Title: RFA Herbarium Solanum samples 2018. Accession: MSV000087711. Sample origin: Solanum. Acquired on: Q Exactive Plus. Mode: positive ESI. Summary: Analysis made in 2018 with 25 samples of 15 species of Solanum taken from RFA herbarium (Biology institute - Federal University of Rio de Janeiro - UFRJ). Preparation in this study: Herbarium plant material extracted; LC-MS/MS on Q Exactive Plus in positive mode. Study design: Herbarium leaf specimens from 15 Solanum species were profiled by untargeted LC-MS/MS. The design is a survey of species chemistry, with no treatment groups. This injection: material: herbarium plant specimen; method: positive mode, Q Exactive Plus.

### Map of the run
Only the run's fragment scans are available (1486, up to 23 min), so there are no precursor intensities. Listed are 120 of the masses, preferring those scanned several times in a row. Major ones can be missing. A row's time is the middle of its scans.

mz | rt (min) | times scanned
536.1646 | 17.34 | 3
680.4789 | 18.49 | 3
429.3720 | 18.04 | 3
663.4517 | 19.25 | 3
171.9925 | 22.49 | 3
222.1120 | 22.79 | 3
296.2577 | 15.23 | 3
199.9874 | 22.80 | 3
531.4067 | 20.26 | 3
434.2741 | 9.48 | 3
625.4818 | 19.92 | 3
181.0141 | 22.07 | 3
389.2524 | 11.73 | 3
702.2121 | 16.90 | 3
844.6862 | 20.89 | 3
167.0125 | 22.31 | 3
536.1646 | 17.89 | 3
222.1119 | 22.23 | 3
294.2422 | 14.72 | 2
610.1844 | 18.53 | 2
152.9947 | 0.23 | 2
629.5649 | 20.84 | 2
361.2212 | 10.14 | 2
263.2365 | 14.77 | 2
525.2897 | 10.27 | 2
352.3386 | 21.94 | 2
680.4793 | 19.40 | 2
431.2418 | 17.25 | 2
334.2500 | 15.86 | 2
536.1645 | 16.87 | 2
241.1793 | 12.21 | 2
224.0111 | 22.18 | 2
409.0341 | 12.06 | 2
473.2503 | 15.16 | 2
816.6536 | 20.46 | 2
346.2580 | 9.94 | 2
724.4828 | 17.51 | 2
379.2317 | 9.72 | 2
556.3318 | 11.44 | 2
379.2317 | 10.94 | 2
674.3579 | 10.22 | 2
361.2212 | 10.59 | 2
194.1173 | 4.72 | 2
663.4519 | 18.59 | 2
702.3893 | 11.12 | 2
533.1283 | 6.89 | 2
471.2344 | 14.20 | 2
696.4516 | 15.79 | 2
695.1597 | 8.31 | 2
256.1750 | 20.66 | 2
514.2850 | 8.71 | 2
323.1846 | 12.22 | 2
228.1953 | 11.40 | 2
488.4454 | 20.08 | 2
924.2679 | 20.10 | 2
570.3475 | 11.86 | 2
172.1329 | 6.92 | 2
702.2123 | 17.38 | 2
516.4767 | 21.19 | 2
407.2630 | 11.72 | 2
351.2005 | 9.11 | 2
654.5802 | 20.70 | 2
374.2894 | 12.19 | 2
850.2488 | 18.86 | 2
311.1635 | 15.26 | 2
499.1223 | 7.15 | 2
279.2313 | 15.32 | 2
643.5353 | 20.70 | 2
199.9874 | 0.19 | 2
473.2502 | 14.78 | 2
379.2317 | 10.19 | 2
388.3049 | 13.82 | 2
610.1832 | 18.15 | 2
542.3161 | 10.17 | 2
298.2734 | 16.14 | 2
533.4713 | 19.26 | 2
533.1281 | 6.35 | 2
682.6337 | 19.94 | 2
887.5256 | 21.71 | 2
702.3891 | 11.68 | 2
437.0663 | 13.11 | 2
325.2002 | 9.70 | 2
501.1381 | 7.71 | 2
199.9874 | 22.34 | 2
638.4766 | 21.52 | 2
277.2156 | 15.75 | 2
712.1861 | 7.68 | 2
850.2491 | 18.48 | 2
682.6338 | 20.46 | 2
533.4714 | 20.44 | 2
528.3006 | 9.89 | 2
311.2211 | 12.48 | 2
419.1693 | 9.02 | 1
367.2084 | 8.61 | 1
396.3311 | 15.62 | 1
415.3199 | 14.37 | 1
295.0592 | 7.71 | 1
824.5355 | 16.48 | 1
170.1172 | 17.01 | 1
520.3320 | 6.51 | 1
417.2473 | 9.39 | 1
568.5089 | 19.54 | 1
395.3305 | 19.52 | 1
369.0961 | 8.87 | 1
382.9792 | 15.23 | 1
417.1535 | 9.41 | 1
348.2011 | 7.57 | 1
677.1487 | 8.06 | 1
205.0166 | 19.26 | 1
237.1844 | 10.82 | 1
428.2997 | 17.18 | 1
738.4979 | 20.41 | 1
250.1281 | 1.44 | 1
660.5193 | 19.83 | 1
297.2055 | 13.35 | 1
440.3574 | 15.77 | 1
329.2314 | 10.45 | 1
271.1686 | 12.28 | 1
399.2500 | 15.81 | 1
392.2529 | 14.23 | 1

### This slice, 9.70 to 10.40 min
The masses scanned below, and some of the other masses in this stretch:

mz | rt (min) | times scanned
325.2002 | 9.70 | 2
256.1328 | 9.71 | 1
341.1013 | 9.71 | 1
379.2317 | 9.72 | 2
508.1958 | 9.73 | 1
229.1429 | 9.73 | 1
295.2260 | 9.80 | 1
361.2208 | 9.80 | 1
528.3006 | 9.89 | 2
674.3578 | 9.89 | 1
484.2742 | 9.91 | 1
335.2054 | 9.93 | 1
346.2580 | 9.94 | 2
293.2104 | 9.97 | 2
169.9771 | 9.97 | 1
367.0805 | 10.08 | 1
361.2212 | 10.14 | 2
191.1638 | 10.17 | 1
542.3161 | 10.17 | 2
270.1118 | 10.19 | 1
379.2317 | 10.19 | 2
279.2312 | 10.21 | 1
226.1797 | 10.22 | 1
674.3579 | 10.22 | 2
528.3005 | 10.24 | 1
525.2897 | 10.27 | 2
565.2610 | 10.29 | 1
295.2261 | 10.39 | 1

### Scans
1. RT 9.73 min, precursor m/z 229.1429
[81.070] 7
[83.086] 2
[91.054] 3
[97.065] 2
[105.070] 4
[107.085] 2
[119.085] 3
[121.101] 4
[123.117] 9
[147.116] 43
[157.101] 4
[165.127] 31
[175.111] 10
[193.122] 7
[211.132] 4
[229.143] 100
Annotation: Level 3: C12H20O4 | [M+H]+ | FA 12:2;O2 or isomer.

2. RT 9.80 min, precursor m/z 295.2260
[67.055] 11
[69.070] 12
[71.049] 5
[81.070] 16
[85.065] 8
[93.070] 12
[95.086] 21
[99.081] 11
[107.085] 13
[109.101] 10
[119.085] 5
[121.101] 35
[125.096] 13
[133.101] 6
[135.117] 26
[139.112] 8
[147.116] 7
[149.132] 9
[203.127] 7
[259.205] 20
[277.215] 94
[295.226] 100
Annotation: The ion is C18H31O3+.

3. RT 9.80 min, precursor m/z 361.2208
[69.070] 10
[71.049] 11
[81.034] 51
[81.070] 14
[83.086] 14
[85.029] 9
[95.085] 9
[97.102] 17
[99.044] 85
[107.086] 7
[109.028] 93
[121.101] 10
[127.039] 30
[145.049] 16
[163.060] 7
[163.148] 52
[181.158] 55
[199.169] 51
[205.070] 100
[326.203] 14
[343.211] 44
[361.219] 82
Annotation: Losses from the precursor: H2O to 343.211, C6H10O5 to 199.169, C6H12O6 to 181.158. Low-mass fragments fit 163.148 C12H19+, 127.039 C6H7O3+, 109.028 C6H5O2+, 99.044 C5H7O2+, 81.034 C5H5O+.

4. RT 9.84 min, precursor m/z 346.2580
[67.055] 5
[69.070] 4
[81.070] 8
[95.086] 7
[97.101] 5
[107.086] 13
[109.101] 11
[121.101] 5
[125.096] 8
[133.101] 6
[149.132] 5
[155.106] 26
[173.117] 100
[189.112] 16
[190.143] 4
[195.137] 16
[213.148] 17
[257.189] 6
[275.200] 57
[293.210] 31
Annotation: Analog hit: FA 18:1;O3 | [M+NH4]+ | delta -2.0157 | -H2. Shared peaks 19, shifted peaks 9. That gives C18H32O5 ([M+NH4]+). The scaffold is a hypothesis.

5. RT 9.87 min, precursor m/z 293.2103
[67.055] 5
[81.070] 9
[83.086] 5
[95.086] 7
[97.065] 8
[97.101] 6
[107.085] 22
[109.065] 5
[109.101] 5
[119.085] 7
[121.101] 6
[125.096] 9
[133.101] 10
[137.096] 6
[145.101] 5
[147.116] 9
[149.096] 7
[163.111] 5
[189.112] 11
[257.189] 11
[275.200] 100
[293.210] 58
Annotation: The ion is C18H29O3+.

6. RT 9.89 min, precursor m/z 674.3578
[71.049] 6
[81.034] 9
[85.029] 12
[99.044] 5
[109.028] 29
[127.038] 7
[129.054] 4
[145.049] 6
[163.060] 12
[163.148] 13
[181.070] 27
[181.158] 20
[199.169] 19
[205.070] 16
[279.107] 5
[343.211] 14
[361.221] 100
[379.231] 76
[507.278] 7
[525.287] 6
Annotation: C29H56NO16+; most likely C29H52O16 as [M+NH4]+. No structure assigned.

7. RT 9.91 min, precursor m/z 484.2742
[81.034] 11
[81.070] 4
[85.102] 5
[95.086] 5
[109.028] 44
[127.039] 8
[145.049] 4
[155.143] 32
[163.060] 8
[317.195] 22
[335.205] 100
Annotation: Ion formula probably C21H42NO11+.

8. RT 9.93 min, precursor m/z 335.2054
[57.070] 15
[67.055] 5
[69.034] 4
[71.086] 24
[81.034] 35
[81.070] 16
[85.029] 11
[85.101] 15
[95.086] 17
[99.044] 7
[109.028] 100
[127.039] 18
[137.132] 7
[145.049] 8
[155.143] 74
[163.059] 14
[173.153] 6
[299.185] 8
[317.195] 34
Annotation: The ion is C16H31O7+.

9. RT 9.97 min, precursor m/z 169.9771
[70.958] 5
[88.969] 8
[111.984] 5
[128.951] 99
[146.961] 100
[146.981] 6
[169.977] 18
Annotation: Likely inorganic or metal-containing ion.

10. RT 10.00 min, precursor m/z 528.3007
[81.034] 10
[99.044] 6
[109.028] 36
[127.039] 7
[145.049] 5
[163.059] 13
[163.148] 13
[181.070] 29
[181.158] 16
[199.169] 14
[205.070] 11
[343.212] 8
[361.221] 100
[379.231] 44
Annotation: C23H46NO12+; most likely C23H42O12 as [M+NH4]+. No structure assigned.

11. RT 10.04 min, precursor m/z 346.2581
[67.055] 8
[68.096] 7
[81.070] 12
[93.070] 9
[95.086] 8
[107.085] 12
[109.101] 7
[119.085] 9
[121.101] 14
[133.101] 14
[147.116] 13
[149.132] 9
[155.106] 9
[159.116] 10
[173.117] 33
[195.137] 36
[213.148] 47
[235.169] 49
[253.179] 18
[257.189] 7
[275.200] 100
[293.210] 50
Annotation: Tentatively the lipid FA 18:2;O3 (C18H32O5, [M+NH4]+).

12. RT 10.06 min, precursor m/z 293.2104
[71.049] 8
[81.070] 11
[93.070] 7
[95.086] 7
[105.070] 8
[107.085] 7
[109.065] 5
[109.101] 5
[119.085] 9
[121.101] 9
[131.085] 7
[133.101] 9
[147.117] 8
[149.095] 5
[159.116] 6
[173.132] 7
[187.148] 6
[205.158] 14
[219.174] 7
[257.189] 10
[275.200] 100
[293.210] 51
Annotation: The ion is C18H29O3+.

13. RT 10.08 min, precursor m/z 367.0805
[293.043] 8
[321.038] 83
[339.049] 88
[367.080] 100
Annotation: C20H15O7+; most likely C20H14O7 as [M+H]+. No structure assigned.

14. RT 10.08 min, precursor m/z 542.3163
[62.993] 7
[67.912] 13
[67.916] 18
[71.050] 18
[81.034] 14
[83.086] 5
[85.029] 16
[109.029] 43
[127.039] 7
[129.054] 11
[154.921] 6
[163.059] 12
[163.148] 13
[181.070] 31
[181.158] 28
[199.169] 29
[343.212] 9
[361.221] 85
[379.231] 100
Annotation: C24H48NO12+; most likely C24H44O12 as [M+NH4]+. No structure assigned.

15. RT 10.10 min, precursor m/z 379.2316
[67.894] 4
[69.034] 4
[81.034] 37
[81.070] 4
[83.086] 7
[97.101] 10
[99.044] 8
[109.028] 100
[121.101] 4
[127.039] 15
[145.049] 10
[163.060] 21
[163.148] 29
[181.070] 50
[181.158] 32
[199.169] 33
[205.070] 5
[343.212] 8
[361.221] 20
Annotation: C18H35O8+; most likely C18H34O8 as [M+H]+. No structure assigned.

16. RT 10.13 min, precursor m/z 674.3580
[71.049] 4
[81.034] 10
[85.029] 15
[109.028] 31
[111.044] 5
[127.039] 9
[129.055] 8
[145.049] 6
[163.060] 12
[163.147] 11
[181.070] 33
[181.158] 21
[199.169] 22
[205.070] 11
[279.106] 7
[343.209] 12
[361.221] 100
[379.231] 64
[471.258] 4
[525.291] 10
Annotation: C29H56NO16+; most likely C29H52O16 as [M+NH4]+. No structure assigned.

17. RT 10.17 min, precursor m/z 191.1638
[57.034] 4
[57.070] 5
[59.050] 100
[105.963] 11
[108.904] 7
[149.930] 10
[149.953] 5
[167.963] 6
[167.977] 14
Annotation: C10H23O3+; most likely C10H22O3 as [M+H]+. No structure assigned. Likely class: Organooxygen compounds.
Candidates for C10H22O3 [M+H]+, with the chance of each:
1-(1-butoxypropan-2-yloxy)propan-2-ol, CCCCOCC(C)OCC(C)O: 0.21
3-(3-butoxypropoxy)propan-1-ol, CCCCOCCCOCCCO (in silico): 0.05
2-(2-butoxypropoxy)propan-1-ol, CCCCOC(C)COC(C)CO: 0.04
none of these: 0.70

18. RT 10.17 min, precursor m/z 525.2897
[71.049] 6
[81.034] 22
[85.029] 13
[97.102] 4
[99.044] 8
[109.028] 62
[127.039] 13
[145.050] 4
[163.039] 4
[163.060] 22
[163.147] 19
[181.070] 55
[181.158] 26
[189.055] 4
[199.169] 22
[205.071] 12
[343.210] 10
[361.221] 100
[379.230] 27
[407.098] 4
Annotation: The ion is C24H45O12+.

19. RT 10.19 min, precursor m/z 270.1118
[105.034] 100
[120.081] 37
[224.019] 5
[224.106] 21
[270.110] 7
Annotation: Likely N-Benzoyl-l-phenylalanine, O=C(NC(Cc1ccccc1)C(=O)O)c1ccccc1 (C16H15NO3, [M+H]+).
Candidates for C16H15NO3 [M+H]+, with the chance of each:
N-Benzoyl-l-phenylalanine, O=C(NC(Cc1ccccc1)C(=O)O)c1ccccc1: 0.85
none of these: 0.15

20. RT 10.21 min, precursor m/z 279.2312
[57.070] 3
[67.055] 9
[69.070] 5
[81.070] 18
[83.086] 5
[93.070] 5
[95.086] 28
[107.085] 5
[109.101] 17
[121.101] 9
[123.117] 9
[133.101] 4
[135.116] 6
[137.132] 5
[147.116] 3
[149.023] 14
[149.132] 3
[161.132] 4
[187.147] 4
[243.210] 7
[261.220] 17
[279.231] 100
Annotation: The ion is C18H31O2+.

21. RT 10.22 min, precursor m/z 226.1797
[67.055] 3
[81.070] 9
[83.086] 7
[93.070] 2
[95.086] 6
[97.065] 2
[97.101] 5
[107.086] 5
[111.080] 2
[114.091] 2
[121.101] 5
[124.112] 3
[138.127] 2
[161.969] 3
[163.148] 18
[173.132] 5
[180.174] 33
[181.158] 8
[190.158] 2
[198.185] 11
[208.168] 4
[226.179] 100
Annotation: The ion is C13H24NO2+.

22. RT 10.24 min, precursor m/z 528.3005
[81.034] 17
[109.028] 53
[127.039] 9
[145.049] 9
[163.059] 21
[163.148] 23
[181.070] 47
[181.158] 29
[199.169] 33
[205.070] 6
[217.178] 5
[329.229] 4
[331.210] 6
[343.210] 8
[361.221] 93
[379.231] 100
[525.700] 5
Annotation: C23H46NO12+; most likely C23H42O12 as [M+NH4]+. No structure assigned.

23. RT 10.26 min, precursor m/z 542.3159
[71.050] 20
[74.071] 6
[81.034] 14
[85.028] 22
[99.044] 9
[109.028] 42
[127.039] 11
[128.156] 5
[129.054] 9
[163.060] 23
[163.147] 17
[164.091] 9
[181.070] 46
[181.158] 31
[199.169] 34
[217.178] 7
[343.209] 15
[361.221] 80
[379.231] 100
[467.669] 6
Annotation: C24H48NO12+; most likely C24H44O12 as [M+NH4]+. No structure assigned.

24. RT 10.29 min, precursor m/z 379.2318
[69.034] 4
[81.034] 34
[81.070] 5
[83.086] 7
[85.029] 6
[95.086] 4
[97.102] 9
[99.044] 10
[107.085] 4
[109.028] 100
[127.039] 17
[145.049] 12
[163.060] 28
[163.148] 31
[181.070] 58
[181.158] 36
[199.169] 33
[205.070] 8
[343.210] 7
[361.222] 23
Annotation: C18H35O8+; most likely C18H34O8 as [M+H]+. No structure assigned.

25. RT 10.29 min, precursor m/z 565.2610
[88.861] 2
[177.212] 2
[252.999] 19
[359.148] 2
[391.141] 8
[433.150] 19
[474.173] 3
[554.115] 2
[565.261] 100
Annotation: The ion is C27H42NaO11+. Another ion of the same compound would help confirm this.

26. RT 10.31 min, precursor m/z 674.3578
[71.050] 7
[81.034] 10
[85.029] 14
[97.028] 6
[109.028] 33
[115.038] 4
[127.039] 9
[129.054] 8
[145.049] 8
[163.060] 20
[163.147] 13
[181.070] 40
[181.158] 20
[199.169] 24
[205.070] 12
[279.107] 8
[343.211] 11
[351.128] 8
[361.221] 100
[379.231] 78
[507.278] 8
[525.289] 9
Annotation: C29H56NO16+; most likely C29H52O16 as [M+NH4]+. No structure assigned.

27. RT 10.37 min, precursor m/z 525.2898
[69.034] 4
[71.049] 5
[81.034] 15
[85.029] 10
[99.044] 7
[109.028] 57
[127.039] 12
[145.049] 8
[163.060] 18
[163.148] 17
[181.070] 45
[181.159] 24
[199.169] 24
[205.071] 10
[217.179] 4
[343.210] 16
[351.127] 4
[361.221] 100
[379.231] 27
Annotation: The ion is C24H45O12+.

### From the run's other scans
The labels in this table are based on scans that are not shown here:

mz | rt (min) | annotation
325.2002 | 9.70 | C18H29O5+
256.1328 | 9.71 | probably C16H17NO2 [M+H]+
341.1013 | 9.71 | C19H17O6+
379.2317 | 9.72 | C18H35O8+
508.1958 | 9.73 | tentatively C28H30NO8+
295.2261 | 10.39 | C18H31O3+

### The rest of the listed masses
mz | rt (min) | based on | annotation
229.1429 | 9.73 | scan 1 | tentatively FA 12:2;O2 or an isomer, C12H20O4 [M+H]+
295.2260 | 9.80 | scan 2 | C18H31O3+
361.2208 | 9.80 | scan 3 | not assigned
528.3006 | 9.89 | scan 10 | probably C23H42O12 [M+NH4]+
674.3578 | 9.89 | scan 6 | probably C29H52O16 [M+NH4]+
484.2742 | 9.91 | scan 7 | tentatively C21H42NO11+
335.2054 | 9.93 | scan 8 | C16H31O7+
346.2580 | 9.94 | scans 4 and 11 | tentatively FA 18:2;O3, C18H32O5 [M+NH4]+
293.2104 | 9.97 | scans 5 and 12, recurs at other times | C18H29O3+ (perhaps background, or a peak's tail)
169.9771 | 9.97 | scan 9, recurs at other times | probably an inorganic or metal-containing ion (perhaps background, or a peak's tail)
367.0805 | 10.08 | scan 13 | probably C20H14O7 [M+H]+
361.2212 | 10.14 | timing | probably [M+H-H2O]+ of the molecule that gives 379.2317 (C18H34O8)
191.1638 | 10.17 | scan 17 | probably C10H22O3 [M+H]+
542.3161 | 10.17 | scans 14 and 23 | probably C24H44O12 [M+NH4]+
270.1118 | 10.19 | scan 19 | likely N-Benzoyl-l-phenylalanine, C16H15NO3 [M+H]+
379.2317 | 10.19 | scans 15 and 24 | probably C18H34O8 [M+H]+
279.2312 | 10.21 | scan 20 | C18H31O2+
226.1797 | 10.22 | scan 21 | C13H24NO2+
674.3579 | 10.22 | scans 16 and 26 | probably C29H52O16 [M+NH4]+
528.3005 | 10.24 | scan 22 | probably C23H42O12 [M+NH4]+
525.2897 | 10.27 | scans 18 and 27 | C24H45O12+
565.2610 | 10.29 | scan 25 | probably C27H42NaO11+

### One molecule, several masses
- At 10.19 min, 2 masses probably come from one molecule, C18H34O8: 379.2317 [M+H]+ and 361.2212 [M+H-H2O]+.